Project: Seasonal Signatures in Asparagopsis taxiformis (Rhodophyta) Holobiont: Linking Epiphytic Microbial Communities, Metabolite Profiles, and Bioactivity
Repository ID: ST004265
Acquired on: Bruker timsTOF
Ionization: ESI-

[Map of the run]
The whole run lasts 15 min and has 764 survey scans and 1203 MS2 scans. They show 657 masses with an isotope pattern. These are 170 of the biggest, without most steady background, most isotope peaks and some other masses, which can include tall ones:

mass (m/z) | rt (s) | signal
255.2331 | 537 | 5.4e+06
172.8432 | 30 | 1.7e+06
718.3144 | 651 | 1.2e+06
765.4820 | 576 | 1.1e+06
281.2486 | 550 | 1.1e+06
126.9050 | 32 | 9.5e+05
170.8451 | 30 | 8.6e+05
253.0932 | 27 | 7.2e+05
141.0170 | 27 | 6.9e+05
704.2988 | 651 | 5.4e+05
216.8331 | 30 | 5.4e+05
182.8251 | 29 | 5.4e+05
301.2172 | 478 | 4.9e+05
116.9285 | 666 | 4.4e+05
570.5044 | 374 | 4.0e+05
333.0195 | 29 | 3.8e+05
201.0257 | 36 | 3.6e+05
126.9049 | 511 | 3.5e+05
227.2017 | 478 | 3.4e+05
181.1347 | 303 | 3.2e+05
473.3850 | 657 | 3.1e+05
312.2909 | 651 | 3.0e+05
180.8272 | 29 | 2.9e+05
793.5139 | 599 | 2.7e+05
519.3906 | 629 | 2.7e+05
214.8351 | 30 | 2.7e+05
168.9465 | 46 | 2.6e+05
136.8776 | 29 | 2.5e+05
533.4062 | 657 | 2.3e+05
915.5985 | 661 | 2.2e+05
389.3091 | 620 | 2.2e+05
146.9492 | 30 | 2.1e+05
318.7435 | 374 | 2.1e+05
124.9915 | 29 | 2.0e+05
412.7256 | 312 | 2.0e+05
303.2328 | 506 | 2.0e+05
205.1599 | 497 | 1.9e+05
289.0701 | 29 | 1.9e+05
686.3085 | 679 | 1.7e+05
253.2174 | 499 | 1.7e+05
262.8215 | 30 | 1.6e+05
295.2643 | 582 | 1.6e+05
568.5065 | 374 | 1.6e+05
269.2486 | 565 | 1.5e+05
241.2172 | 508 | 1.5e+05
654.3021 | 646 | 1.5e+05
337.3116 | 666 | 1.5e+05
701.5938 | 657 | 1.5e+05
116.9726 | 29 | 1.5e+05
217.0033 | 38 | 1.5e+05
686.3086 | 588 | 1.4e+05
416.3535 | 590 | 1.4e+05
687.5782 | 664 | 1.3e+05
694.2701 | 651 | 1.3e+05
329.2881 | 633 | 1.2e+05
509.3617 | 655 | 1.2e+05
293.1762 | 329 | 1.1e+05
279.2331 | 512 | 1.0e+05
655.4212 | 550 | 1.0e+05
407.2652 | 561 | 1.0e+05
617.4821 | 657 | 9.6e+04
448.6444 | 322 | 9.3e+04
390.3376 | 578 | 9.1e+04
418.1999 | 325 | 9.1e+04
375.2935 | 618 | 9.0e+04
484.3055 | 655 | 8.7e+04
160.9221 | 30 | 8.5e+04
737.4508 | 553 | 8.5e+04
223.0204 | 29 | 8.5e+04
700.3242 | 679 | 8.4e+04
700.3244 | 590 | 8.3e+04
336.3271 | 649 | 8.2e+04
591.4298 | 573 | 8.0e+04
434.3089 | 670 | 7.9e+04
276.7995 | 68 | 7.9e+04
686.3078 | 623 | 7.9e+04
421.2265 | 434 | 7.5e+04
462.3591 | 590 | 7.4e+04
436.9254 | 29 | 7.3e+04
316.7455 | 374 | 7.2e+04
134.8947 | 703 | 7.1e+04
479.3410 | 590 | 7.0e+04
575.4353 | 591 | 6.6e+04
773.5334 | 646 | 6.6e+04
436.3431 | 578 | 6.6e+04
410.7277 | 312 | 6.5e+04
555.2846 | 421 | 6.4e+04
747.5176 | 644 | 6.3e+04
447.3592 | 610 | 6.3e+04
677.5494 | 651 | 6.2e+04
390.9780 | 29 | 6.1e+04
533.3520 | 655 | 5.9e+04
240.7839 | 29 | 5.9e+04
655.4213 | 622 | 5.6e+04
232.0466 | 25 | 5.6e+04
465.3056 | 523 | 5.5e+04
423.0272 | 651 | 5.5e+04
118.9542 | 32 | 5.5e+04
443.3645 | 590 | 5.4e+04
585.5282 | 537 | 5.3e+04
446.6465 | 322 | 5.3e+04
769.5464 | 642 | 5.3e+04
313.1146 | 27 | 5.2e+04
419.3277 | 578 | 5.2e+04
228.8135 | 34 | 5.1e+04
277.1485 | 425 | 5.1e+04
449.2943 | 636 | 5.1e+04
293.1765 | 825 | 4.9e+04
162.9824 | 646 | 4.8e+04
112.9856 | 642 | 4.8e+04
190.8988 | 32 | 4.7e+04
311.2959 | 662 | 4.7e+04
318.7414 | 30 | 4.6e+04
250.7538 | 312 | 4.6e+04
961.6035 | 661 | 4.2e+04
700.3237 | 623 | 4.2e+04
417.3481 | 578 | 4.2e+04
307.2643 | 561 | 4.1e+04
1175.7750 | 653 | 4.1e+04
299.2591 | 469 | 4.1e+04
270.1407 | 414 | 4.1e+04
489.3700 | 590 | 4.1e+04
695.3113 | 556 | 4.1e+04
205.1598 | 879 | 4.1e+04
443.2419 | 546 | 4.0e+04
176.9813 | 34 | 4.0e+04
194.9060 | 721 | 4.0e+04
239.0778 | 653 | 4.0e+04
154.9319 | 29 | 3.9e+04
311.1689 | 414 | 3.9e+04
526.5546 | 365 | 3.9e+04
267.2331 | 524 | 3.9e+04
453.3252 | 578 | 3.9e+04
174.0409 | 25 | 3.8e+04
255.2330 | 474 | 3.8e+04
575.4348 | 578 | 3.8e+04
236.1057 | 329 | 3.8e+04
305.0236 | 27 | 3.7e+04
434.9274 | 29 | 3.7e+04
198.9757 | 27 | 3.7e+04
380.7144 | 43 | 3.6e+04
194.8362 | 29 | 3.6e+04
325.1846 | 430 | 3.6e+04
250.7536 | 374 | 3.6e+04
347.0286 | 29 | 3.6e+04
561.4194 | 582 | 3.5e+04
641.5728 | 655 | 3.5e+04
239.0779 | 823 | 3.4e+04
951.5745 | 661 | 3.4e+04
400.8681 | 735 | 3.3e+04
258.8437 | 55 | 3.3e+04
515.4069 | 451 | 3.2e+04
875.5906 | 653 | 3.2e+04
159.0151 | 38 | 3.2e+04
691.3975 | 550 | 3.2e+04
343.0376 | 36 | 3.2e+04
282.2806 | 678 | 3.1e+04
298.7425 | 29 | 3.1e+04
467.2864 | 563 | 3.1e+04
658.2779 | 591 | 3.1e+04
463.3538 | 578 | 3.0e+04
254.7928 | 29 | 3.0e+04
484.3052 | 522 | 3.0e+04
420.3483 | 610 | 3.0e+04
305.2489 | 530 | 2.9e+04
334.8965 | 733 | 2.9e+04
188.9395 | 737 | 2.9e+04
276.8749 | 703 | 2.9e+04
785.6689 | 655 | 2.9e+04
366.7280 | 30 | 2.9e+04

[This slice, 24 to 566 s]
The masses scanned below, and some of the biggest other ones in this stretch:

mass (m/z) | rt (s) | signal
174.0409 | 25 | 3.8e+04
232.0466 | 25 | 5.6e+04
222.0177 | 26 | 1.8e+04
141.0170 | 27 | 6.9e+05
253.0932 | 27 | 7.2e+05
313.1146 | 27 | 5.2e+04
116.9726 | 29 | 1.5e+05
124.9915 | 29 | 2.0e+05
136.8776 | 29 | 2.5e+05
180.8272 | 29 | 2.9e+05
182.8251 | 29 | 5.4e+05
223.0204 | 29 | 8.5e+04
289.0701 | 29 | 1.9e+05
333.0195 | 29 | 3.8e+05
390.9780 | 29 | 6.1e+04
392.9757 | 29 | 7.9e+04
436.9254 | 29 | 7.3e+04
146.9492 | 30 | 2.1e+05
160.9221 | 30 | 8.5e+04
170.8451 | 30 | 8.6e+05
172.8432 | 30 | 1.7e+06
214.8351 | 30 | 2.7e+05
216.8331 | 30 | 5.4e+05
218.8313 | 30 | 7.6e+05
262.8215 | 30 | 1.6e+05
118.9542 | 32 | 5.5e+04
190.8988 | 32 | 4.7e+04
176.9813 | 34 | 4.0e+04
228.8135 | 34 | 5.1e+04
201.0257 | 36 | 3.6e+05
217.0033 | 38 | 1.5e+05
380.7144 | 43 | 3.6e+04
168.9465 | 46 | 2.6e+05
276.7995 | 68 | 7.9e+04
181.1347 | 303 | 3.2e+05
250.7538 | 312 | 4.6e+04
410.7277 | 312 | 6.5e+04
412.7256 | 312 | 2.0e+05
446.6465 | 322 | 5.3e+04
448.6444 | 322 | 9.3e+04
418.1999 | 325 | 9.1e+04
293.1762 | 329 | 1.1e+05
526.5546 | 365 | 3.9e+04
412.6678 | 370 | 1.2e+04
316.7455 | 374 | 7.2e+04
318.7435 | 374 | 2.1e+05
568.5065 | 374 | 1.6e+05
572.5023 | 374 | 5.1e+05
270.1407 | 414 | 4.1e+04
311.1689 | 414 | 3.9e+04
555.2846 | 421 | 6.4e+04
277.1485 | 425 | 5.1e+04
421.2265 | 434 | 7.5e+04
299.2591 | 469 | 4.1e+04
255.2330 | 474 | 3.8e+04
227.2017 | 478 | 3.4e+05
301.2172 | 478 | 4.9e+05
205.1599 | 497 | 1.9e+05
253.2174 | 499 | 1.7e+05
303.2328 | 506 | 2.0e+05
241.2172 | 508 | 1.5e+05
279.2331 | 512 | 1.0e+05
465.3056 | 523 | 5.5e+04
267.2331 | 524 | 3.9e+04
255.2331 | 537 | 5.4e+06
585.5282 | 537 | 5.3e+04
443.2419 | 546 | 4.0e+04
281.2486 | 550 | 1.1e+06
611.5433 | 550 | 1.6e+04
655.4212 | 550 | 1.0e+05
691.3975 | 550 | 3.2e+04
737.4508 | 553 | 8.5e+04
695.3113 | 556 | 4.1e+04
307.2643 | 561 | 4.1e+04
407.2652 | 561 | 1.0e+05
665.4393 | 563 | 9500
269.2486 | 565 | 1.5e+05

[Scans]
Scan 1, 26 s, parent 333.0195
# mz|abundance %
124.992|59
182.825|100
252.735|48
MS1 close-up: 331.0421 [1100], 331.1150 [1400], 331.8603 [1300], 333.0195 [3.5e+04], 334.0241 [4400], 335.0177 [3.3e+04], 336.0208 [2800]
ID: Reads as inorganic or metal-containing ion.

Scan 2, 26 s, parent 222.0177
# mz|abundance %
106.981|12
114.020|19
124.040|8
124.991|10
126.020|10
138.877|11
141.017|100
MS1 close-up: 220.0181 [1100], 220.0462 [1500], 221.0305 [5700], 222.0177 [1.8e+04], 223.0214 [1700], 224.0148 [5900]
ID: Ion formula probably C7H9ClNO5-. This ion alone may not settle the call. Some main peaks are unassigned, so the spectrum may be mixed.

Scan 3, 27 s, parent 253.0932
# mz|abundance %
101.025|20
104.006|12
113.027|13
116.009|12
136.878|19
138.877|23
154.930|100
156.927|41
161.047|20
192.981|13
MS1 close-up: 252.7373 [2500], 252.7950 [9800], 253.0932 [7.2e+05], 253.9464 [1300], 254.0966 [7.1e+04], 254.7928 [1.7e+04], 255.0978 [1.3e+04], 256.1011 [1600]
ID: Ion C9H17O8-, likely [M-H]- of C9H18O8; structure open. Some main peaks are unassigned, so the spectrum may be mixed.

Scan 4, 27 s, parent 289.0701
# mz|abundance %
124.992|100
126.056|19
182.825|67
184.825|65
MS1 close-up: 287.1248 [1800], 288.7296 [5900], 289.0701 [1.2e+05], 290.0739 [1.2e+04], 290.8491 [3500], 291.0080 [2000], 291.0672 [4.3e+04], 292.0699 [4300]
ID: Comes out with scan 3, and the two masses fit one molecule, C9H18O8, as [M-H]- there and [M+Cl]- here. So this ion is probably C9H18ClO8-.

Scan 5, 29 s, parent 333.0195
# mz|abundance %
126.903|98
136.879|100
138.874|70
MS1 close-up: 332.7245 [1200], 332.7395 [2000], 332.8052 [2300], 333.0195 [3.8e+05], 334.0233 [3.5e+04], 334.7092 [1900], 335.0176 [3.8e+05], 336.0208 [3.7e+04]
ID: Reads as inorganic or metal-containing ion.

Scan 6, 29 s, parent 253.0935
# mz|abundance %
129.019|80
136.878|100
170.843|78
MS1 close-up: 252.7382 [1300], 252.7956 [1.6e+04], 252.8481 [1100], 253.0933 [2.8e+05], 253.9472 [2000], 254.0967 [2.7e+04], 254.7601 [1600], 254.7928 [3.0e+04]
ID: Ion formula probably C9H17O8-. Some main peaks are unassigned, so the spectrum may be mixed.

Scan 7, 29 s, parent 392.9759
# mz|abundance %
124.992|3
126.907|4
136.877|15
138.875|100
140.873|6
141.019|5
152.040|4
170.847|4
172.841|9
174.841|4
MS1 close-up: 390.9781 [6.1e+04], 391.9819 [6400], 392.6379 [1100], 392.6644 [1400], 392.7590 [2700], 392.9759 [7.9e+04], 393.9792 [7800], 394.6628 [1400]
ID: Reads as inorganic or metal-containing ion.

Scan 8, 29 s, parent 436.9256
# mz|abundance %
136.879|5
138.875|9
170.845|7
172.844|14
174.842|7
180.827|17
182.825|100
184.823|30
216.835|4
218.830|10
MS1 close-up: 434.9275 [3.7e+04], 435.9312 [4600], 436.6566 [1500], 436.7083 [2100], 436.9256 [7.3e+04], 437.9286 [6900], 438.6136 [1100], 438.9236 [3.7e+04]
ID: Reads as inorganic or metal-containing ion.

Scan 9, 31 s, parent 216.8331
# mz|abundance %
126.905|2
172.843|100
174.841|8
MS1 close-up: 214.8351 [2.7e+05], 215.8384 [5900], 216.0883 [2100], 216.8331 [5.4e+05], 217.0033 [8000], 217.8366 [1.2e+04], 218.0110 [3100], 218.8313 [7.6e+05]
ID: Ion formula probably C2HBr2O2-. What was isolated is the M+2 isotope of that ion.

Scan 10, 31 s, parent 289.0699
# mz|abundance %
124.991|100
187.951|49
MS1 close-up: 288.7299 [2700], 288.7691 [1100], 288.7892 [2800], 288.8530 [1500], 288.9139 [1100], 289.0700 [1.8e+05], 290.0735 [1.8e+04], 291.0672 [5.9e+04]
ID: Appears at about the same time as scan 3, and the two masses fit one molecule, C9H18O8, as [M-H]- there and [M+Cl]- here. That would make the ion C9H18ClO8-.

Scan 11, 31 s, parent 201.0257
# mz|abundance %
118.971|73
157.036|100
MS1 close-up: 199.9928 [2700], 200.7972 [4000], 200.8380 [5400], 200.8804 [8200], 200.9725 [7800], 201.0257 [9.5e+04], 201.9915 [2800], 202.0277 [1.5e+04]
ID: Ion formula probably C5H5N4O5-. This scan alone may not settle the call.
Fragment ions:
  157.036 C4H5N4O3- (loss of CO2)

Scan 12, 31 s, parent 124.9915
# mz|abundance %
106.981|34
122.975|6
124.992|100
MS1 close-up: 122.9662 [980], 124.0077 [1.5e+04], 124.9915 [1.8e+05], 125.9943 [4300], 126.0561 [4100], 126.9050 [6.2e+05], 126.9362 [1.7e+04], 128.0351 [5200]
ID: Ion C2H5O4S-, likely [M-H]- of C2H6O4S; structure open.
Candidates for C2H6O4S [M-H]-, with the chance of each:
  Isethionic acid, O=S(=O)(O)CCO, p=50%
  1-hydroxyethane-1-sulfonic acid, CC(O)S(=O)(=O)O, p=5%
  not listed, p=45%
Fragment ions:
  106.981 C2H3O3S- (loss of H2O)
  124.992 C2H5O4S- (precursor)

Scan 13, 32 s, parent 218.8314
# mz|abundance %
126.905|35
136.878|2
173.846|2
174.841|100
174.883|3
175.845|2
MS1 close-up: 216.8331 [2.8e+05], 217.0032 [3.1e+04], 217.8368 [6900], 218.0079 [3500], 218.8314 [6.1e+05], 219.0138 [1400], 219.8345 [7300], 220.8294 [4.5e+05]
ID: Reads as inorganic or metal-containing ion.

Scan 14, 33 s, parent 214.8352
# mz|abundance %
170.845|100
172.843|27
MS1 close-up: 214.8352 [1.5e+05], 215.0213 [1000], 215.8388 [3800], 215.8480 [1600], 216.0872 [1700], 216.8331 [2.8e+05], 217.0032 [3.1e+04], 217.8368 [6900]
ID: [M-H]- of C2H2Br2O2, probably Dibromoacetic acid, O=C(O)C(Br)Br. Class: Carboxylic acids and derivatives.
Candidates for C2H2Br2O2 [M-H]-, with the chance of each:
  Dibromoacetic acid, O=C(O)C(Br)Br, p=81%
  not listed, p=19%
Fragment ions:
  170.845 CHBr2- (loss of CO2)

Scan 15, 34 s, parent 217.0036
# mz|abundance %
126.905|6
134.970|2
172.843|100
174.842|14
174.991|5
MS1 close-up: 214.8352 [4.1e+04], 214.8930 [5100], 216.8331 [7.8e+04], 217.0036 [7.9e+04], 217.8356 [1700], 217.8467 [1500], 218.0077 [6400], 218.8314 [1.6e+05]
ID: Reads as inorganic or metal-containing ion. The spectrum may be mixed.

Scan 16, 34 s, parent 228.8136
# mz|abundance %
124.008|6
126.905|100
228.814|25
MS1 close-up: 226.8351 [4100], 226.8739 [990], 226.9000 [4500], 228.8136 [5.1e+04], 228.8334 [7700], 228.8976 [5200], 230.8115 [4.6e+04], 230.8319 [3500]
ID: Reads as inorganic or metal-containing ion.

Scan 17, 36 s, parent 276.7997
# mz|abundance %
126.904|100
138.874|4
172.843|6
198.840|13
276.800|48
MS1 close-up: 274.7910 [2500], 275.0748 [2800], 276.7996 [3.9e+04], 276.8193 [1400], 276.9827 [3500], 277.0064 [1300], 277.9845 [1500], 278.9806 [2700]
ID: Reads as inorganic or metal-containing ion. This scan alone may not settle the call.

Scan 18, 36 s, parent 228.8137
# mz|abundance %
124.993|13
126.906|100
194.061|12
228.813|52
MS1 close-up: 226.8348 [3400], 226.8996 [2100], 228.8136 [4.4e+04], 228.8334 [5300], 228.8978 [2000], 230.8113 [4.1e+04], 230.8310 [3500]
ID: Reads as inorganic or metal-containing ion. This scan alone may not settle the call.

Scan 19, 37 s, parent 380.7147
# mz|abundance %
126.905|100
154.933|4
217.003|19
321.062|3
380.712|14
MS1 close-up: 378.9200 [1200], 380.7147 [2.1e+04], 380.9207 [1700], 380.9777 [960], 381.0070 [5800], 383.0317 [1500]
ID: Reads as inorganic or metal-containing ion. This scan alone may not settle the call.

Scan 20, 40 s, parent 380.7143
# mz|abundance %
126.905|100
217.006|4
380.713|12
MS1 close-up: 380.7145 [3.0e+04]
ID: Reads as inorganic or metal-containing ion. This scan alone may not settle the call.

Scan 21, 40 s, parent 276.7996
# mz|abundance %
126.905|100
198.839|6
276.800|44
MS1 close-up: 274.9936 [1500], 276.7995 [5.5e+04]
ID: Reads as inorganic or metal-containing ion. This scan alone may not settle the call.

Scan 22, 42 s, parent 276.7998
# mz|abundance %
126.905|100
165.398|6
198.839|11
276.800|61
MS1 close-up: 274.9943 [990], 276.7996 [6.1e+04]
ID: Reads as inorganic or metal-containing ion. This scan alone may not settle the call.

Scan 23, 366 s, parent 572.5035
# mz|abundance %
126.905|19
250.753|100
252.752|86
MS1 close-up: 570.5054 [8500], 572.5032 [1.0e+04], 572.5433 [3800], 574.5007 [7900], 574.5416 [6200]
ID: Reads as inorganic or metal-containing ion.

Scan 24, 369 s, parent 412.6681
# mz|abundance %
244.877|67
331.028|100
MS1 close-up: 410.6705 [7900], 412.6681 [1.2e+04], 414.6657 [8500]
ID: Reads as inorganic or metal-containing ion. This scan alone may not settle the call.

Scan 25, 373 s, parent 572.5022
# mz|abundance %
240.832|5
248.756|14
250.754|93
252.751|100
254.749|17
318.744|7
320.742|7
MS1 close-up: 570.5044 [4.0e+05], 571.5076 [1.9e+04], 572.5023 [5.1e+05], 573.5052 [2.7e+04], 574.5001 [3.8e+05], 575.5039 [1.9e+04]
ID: Reads as inorganic or metal-containing ion.

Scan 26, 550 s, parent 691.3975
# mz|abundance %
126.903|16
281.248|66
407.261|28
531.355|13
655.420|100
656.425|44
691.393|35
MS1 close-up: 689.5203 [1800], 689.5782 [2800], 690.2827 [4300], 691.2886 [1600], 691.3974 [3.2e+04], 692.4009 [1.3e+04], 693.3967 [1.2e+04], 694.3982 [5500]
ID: [M+Cl]- of C39H60O8; best candidate, uncertain: CC(C)(C)c1cc(CCC(=O)OCC(CO)(CO)COC(=O)CCc2cc(C(C)(C)C)c(O)c(C(C)(C)C)c2)cc(C(C)(C)C)c1O. This ion alone may not settle the call.
Fragment ions:
  281.248 C18H33O2-
  655.420 C39H59O8- (loss of HCl)
  691.393 C39H60ClO8- (precursor)

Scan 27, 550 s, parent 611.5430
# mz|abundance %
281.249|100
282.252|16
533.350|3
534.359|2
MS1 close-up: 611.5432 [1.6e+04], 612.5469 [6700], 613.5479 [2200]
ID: Tentative formulas, best first: C41H71O3-, score 0.23.

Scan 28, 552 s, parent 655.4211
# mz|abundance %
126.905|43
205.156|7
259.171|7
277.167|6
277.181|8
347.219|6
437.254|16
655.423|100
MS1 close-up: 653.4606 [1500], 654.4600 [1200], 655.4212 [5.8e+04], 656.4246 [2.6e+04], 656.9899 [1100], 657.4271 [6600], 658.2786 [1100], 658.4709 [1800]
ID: Elutes with scan 26, and together they fit one molecule, C39H60O8, as [M+Cl]- there and [M-H]- here. That would make the ion C39H59O8-.

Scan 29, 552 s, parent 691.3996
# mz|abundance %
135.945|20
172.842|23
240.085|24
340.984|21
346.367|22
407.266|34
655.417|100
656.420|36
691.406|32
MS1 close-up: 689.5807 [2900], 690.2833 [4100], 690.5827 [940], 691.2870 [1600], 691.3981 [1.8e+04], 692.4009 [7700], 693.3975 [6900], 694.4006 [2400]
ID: Ion formula probably C39H60ClO8-. This ion alone may not settle the call.

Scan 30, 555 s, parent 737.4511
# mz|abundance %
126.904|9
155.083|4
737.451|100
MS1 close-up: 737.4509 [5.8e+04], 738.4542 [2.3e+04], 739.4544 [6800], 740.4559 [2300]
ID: Ion formula probably C37H69O12S-. This scan alone may not settle the call.

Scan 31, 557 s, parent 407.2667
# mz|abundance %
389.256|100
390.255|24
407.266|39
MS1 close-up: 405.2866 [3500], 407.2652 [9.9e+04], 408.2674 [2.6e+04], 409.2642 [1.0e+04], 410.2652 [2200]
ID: The ion is C20H39O8-. This scan alone may not settle the call.

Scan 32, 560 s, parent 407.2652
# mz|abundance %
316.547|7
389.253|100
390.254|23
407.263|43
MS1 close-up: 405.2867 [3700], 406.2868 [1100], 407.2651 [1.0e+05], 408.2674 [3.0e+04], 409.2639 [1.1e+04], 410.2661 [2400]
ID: Ion formula probably C20H39O8-. This scan alone may not settle the call.
Fragment ions:
  389.253 C20H37O7- (loss of H2O)
  407.263 C20H39O8- (precursor)

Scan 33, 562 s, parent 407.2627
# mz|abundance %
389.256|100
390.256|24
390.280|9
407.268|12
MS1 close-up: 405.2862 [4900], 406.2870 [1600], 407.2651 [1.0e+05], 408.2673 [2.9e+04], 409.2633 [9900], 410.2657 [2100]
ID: Ion formula probably C24H39O3S-. This scan alone may not settle the call.

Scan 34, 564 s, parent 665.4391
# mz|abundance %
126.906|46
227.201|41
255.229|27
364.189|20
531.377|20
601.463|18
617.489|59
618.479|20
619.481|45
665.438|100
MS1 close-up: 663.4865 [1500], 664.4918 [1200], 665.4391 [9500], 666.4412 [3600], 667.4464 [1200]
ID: Ion formula probably C34H66O10P-.

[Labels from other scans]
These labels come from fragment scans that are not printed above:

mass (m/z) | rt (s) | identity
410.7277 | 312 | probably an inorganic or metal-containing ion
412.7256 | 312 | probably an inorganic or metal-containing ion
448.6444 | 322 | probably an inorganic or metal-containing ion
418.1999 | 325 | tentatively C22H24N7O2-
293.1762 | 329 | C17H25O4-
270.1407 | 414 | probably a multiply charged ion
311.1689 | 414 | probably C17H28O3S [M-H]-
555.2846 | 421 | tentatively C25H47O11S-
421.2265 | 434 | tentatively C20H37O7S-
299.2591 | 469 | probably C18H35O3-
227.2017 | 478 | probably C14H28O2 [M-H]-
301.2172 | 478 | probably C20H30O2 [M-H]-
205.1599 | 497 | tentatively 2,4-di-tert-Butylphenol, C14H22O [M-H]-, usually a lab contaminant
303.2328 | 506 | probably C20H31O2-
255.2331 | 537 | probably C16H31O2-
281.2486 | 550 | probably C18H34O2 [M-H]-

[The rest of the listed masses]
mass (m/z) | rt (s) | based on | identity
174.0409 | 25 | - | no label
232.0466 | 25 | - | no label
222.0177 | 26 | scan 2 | tentatively C7H9ClNO5- (the spectrum may be mixed)
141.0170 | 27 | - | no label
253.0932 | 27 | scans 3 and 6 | probably C9H18O8 [M-H]- (the spectrum may be mixed)
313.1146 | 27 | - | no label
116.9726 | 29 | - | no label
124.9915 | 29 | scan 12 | probably C2H6O4S [M-H]-
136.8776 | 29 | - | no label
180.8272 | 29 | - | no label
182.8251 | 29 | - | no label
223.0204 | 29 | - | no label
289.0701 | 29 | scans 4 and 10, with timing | probably [M+Cl]- of the molecule that gives 253.0932 (C9H18O8)
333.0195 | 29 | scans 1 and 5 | probably an inorganic or metal-containing ion
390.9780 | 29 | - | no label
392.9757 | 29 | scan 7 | probably an inorganic or metal-containing ion
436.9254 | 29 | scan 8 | probably an inorganic or metal-containing ion
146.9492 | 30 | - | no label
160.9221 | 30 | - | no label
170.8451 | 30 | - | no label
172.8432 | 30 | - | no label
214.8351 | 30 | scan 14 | likely Dibromoacetic acid, C2H2Br2O2 [M-H]-
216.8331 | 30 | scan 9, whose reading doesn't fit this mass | no label
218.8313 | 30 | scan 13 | probably an inorganic or metal-containing ion
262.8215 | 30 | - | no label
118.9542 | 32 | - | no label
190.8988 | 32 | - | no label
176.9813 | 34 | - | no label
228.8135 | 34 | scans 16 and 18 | probably an inorganic or metal-containing ion
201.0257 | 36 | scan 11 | tentatively C5H5N4O5-
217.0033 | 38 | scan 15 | probably an inorganic or metal-containing ion
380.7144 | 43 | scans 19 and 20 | probably an inorganic or metal-containing ion
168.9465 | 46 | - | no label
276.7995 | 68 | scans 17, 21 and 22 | probably an inorganic or metal-containing ion
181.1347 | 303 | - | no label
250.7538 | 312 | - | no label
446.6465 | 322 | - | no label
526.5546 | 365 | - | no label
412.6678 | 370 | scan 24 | probably an inorganic or metal-containing ion
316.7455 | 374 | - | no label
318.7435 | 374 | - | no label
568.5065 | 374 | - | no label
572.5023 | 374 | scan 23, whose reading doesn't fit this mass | no label
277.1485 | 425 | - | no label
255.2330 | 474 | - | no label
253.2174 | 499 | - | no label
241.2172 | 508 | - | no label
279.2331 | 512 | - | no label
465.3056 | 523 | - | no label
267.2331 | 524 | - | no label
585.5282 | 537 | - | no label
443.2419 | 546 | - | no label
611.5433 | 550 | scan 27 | no label
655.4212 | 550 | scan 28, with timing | probably [M-H]- of the molecule that gives 691.3975 (C39H60O8), usually a lab contaminant
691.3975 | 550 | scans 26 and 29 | tentatively CC(C)(C)c1cc(CCC(=O)OCC(CO)(CO)COC(=O)CCc2cc(C(C)(C)C)c(O)c(C(C)(C)C)c2)cc(C(C)(C)C)c1O, C39H60O8 [M+Cl]-, usually a lab contaminant
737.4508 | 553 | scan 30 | tentatively C37H69O12S-
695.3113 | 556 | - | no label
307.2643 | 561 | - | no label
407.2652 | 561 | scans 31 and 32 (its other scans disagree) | probably C20H39O8-
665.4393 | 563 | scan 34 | tentatively C34H66O10P-
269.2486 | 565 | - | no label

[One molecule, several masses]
- At 27 s, 2 masses probably come from one molecule, C9H18O8: 253.0932 [M-H]- and 289.0701 [M+Cl]-.
- At 550 s, 2 masses probably come from one molecule, tentatively CC(C)(C)c1cc(CCC(=O)OCC(CO)(CO)COC(=O)CCc2cc(C(C)(C)C)c(O)c(C(C)(C)C)c2)cc(C(C)(C)C)c1O (C39H60O8), usually a lab contaminant: 691.3975 [M+Cl]- and 655.4212 [M-H]-.